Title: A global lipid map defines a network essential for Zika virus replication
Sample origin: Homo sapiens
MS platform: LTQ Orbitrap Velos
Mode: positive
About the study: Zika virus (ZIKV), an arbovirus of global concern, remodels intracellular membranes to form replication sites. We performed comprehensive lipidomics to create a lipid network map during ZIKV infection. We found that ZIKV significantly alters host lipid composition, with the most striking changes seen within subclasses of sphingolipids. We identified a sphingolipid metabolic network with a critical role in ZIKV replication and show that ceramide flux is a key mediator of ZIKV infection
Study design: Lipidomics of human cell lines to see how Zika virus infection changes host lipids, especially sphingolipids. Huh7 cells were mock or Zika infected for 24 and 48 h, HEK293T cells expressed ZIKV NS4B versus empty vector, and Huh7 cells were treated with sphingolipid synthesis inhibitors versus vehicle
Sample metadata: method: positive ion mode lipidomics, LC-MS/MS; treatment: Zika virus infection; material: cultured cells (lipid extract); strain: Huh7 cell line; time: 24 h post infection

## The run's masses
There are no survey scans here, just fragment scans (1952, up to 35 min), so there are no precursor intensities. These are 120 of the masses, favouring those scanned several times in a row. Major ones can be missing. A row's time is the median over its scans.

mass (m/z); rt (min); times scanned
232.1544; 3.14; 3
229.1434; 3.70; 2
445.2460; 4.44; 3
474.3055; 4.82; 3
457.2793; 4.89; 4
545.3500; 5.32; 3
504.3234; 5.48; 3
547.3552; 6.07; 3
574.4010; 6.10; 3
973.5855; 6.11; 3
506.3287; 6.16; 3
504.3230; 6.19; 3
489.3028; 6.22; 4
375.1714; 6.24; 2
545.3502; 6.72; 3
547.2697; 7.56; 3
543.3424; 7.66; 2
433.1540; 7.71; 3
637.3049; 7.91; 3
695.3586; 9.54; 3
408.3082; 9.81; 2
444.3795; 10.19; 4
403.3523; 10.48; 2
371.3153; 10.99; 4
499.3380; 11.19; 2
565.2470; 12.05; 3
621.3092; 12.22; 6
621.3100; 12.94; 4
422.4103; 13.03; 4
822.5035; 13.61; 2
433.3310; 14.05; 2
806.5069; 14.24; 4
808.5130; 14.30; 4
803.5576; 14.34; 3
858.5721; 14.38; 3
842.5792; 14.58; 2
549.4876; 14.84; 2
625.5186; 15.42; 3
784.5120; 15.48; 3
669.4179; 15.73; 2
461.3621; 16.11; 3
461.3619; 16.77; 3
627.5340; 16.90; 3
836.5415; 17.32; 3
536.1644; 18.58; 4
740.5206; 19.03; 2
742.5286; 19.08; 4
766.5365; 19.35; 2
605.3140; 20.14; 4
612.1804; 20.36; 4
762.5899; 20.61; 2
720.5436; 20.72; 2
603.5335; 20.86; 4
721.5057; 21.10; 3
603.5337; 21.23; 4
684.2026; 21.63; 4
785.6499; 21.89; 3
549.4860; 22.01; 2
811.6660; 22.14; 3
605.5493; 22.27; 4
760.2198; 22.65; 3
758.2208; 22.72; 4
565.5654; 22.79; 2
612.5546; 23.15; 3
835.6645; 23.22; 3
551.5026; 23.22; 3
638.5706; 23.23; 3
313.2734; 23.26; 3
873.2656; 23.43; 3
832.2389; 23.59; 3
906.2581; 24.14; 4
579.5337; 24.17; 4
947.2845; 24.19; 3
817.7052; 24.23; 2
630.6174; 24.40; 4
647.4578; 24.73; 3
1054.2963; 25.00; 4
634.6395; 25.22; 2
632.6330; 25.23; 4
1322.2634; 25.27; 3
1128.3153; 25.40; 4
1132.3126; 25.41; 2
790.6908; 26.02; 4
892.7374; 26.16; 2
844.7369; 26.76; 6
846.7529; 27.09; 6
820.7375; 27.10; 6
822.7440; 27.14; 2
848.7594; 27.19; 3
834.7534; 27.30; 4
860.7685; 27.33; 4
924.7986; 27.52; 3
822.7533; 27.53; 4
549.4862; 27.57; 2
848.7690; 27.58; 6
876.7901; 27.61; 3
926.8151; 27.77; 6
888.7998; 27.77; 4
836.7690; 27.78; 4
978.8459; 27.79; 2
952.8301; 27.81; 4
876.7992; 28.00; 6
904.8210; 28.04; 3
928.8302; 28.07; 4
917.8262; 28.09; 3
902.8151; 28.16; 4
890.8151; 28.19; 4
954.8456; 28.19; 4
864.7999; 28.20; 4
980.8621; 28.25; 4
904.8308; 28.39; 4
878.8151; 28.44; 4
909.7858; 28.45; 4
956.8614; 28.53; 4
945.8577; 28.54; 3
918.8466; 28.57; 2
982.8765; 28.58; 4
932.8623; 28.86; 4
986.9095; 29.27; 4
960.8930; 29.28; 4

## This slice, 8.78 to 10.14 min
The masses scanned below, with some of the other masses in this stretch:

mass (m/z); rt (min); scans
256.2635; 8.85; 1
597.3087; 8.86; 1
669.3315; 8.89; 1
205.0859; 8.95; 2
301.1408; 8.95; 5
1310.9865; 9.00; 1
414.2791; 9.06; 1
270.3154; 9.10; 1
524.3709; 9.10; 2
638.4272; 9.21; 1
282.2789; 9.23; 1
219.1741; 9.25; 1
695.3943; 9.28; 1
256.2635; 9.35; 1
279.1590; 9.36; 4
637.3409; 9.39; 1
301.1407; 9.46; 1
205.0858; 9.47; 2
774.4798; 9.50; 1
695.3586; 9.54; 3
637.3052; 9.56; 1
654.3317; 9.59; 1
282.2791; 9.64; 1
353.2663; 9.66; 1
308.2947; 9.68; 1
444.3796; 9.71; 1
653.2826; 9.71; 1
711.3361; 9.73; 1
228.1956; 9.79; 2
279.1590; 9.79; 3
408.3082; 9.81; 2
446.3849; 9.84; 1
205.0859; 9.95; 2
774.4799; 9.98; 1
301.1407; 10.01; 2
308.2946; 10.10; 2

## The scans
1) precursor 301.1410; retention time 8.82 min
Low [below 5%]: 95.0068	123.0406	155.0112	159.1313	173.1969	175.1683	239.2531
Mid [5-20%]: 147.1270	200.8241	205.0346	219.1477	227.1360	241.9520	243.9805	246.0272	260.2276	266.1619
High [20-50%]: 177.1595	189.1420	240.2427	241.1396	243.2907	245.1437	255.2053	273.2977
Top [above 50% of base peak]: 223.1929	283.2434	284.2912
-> Ion formula C16H22NaO4+; adduct and structure open. This scan alone may not settle the call. Much of the strong signal is not assigned to this ion.

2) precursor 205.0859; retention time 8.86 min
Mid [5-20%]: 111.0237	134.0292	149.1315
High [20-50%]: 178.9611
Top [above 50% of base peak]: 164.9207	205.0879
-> Likely inorganic or metal-containing ion. This scan alone may not settle the call. (p = 0.78)

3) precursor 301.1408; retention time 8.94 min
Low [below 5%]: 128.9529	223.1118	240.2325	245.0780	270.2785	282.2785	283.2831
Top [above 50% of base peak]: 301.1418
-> Ion formula C16H22NaO4+; adduct and structure open. This scan alone may not settle the call.

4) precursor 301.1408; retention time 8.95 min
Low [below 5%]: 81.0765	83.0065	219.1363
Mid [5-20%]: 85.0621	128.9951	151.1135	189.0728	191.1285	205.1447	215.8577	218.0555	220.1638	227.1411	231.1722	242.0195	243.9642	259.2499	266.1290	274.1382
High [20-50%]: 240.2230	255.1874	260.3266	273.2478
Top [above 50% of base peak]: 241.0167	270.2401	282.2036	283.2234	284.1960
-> Ion formula C16H22NaO4+; adduct and structure open. This scan alone may not settle the call. Much of the strong signal is not assigned to this ion.

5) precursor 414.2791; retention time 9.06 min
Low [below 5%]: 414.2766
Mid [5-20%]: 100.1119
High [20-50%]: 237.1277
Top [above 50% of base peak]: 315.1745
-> C29H36NO+; most likely C29H35NO as [M+H]+. No structure assigned. (p = 0.98).
Annotated peaks: 100.1119 C6H14N+; 237.1277 C17H17O+; 315.1745 C23H23O+; 414.2766 precursor

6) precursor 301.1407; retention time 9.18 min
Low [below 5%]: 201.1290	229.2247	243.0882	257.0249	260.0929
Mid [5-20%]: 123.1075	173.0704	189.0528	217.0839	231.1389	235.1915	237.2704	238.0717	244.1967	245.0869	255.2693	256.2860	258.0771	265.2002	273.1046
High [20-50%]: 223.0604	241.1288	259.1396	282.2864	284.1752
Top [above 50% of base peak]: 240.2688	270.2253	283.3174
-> Ion formula C16H22NaO4+; adduct and structure open. This scan alone may not settle the call. Much of the strong signal is not assigned to this ion.

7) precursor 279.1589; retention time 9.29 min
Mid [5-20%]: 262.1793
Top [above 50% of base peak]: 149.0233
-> C16H23O4+; most likely C16H22O4 as [M+H]+. No structure assigned. (p = 0.81). Likely class: Benzene and substituted derivatives.
Possible structures for C16H22O4 [M+H]+ (probability): 29% Dibutyl phthalate, CCCCOC(=O)c1ccccc1C(=O)OCCCC; 7% Diisobutyl phthalate, CC(C)COC(=O)c1ccccc1C(=O)OCC(C)C; 6% Octyl hydrogen phthalate, CCCCCCCCOC(=O)c1ccccc1C(=O)O; 58% not listed
Annotated peaks: 149.0233 C8H5O3+

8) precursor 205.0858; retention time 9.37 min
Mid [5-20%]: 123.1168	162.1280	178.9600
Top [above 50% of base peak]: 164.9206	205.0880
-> Likely inorganic or metal-containing ion. This scan alone may not settle the call. (p = 0.78)

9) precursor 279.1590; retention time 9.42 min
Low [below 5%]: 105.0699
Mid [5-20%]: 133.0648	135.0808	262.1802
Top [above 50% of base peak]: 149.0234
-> Likely Dibutyl phthalate, CCCCOC(=O)c1ccccc1C(=O)OCCCC or a close isomer (C16H22O4, [M+H]+). (p = 0.72).
Annotated peaks: 133.0648 C9H9O+; 135.0808 C9H11O+; 149.0234 C8H5O3+

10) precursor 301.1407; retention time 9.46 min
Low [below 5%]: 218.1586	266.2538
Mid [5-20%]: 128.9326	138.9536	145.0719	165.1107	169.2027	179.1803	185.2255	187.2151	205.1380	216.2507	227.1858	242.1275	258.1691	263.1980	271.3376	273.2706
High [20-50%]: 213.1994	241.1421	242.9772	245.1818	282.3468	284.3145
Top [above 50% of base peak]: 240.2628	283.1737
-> Ion formula C16H22NaO4+; adduct and structure open. Another ion of the same compound would help confirm this. Much of the strong signal is not assigned to this ion.

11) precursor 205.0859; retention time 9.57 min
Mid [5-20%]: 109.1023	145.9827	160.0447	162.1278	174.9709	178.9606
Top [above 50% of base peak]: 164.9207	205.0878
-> Likely inorganic or metal-containing ion. This scan alone may not settle the call. (p = 0.78)

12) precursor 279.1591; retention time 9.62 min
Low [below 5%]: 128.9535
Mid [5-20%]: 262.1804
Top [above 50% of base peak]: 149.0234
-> C16H23O4+; most likely C16H22O4 as [M+H]+. No structure assigned. (p = 0.98).
Annotated peaks: 149.0234 C8H5O3+

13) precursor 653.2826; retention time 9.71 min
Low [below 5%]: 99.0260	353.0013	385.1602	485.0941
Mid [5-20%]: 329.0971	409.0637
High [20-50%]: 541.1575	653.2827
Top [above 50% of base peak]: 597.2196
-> Formula only (level 4): C36H39F3N2O6, [M+H]+.
Annotated peaks: 541.1575 C28H24F3N2O6+; 597.2196 C32H32F3N2O6+; 653.2827 precursor

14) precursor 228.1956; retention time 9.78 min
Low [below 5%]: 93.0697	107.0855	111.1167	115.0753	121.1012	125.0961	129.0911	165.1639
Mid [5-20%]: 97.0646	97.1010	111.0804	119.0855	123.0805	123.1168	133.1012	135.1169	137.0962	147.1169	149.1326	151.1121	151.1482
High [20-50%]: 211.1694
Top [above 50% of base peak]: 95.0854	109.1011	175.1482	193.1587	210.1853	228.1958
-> Ion formula C13H26NO2+; adduct and structure open. (p = 1.00).
Annotated peaks: 93.0697 C7H9+; 95.0854 C7H11+; 97.0646 C6H9O+; 97.1010 C7H13+; 107.0855 C8H11+; 109.1011 C8H13+; 111.0804 C7H11O+; 111.1167 C8H15+; 115.0753 C6H11O2+; 119.0855 C9H11+; 121.1012 C9H13+; 123.0805 C8H11O+; 123.1168 C9H15+; 125.0961 C8H13O+; 129.0911 C7H13O2+; 133.1012 C10H13+; 135.1169 C10H15+; 147.1169 C11H15+; 149.1326 C11H17+; 151.1121 C10H15O+; 151.1482 C11H19+; 165.1639 C12H21+; 175.1482 C13H19+; 193.1587 C13H21O+; 210.1853 C13H24NO+; 211.1694 C13H23O2+; 228.1958 precursor

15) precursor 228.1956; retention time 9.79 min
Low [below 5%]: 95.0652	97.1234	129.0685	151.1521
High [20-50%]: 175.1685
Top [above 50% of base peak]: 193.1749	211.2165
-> Ion formula probably C13H26NO2+. This scan alone may not settle the call. Much of the strong signal is not assigned to this ion.

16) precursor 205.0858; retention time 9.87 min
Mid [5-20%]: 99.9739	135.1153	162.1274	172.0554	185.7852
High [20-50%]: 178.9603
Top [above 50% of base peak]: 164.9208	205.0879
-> Likely inorganic or metal-containing ion. This scan alone may not settle the call. (p = 0.78)

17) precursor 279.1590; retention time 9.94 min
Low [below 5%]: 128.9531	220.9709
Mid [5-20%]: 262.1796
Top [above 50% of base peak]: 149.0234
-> Ion formula probably C16H23O4+. This scan alone may not settle the call. (p = 0.87).
Possible structures for C16H22O4 [M+H]+ (probability): 20% Dibutyl phthalate, CCCCOC(=O)c1ccccc1C(=O)OCCCC; 4% Diisobutyl phthalate, CC(C)COC(=O)c1ccccc1C(=O)OCC(C)C; 3% Octyl hydrogen phthalate, CCCCCCCCOC(=O)c1ccccc1C(=O)O; 73% not listed
Annotated peaks: 149.0234 C8H5O3+

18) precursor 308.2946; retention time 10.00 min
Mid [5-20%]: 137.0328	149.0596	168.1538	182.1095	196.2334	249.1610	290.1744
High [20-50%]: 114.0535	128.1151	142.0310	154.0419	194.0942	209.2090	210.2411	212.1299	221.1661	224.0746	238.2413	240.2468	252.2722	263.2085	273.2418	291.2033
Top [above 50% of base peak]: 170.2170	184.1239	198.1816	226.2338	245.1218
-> Ion formula probably C20H38NO+. This scan alone may not settle the call. Much of the strong signal is not assigned to this ion.

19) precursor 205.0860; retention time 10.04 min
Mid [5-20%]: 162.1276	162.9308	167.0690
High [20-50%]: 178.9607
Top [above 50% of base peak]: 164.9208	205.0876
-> Likely inorganic or metal-containing ion. This scan alone may not settle the call. (p = 0.78)

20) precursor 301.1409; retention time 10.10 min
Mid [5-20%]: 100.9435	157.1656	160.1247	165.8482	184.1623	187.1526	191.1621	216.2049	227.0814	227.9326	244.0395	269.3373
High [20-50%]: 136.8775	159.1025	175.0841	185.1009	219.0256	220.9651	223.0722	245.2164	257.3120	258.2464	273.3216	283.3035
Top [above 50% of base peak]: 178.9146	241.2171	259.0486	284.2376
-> Ion formula C16H22NaO4+; adduct and structure open. Another ion of the same compound would help confirm this. Much of the strong signal is not assigned to this ion.

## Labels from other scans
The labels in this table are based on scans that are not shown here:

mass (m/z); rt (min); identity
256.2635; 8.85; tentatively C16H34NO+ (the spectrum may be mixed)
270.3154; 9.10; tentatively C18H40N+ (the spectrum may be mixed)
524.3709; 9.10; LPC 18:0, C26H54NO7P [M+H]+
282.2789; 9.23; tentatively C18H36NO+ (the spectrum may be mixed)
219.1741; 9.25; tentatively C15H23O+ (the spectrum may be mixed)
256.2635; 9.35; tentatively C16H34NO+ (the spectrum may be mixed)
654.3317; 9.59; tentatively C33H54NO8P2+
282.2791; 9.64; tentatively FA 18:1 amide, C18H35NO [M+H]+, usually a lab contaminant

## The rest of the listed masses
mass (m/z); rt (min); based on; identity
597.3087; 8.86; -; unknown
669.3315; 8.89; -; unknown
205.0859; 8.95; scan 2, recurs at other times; probably an inorganic or metal-containing ion (perhaps background, or a peak's tail)
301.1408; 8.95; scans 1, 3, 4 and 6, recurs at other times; probably C16H22NaO4+ (the spectrum may be mixed) (perhaps background, or a peak's tail)
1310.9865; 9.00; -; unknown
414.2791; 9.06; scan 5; probably C29H35NO [M+H]+
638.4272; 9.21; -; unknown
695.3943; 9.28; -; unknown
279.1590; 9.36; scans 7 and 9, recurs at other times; likely Dibutyl phthalate or an isomer, C16H22O4 [M+H]+, usually a lab contaminant (perhaps background, or a peak's tail)
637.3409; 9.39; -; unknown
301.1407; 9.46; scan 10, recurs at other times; probably C16H22NaO4+ (the spectrum may be mixed) (perhaps background, or a peak's tail)
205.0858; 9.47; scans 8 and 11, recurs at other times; probably an inorganic or metal-containing ion (perhaps background, or a peak's tail)
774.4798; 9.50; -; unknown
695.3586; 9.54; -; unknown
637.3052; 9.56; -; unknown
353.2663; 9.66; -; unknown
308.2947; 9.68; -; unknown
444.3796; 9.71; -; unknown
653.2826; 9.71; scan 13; probably C36H39F3N2O6 [M+H]+
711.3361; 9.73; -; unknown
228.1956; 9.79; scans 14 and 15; C13H26NO2+
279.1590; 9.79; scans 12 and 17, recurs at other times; probably C16H22O4 [M+H]+ (perhaps background, or a peak's tail)
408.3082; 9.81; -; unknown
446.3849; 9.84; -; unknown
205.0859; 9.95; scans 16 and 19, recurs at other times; probably an inorganic or metal-containing ion (perhaps background, or a peak's tail)
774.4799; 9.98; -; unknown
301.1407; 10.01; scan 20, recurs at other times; probably C16H22NaO4+ (the spectrum may be mixed) (perhaps background, or a peak's tail)
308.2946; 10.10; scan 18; tentatively C20H38NO+ (the spectrum may be mixed)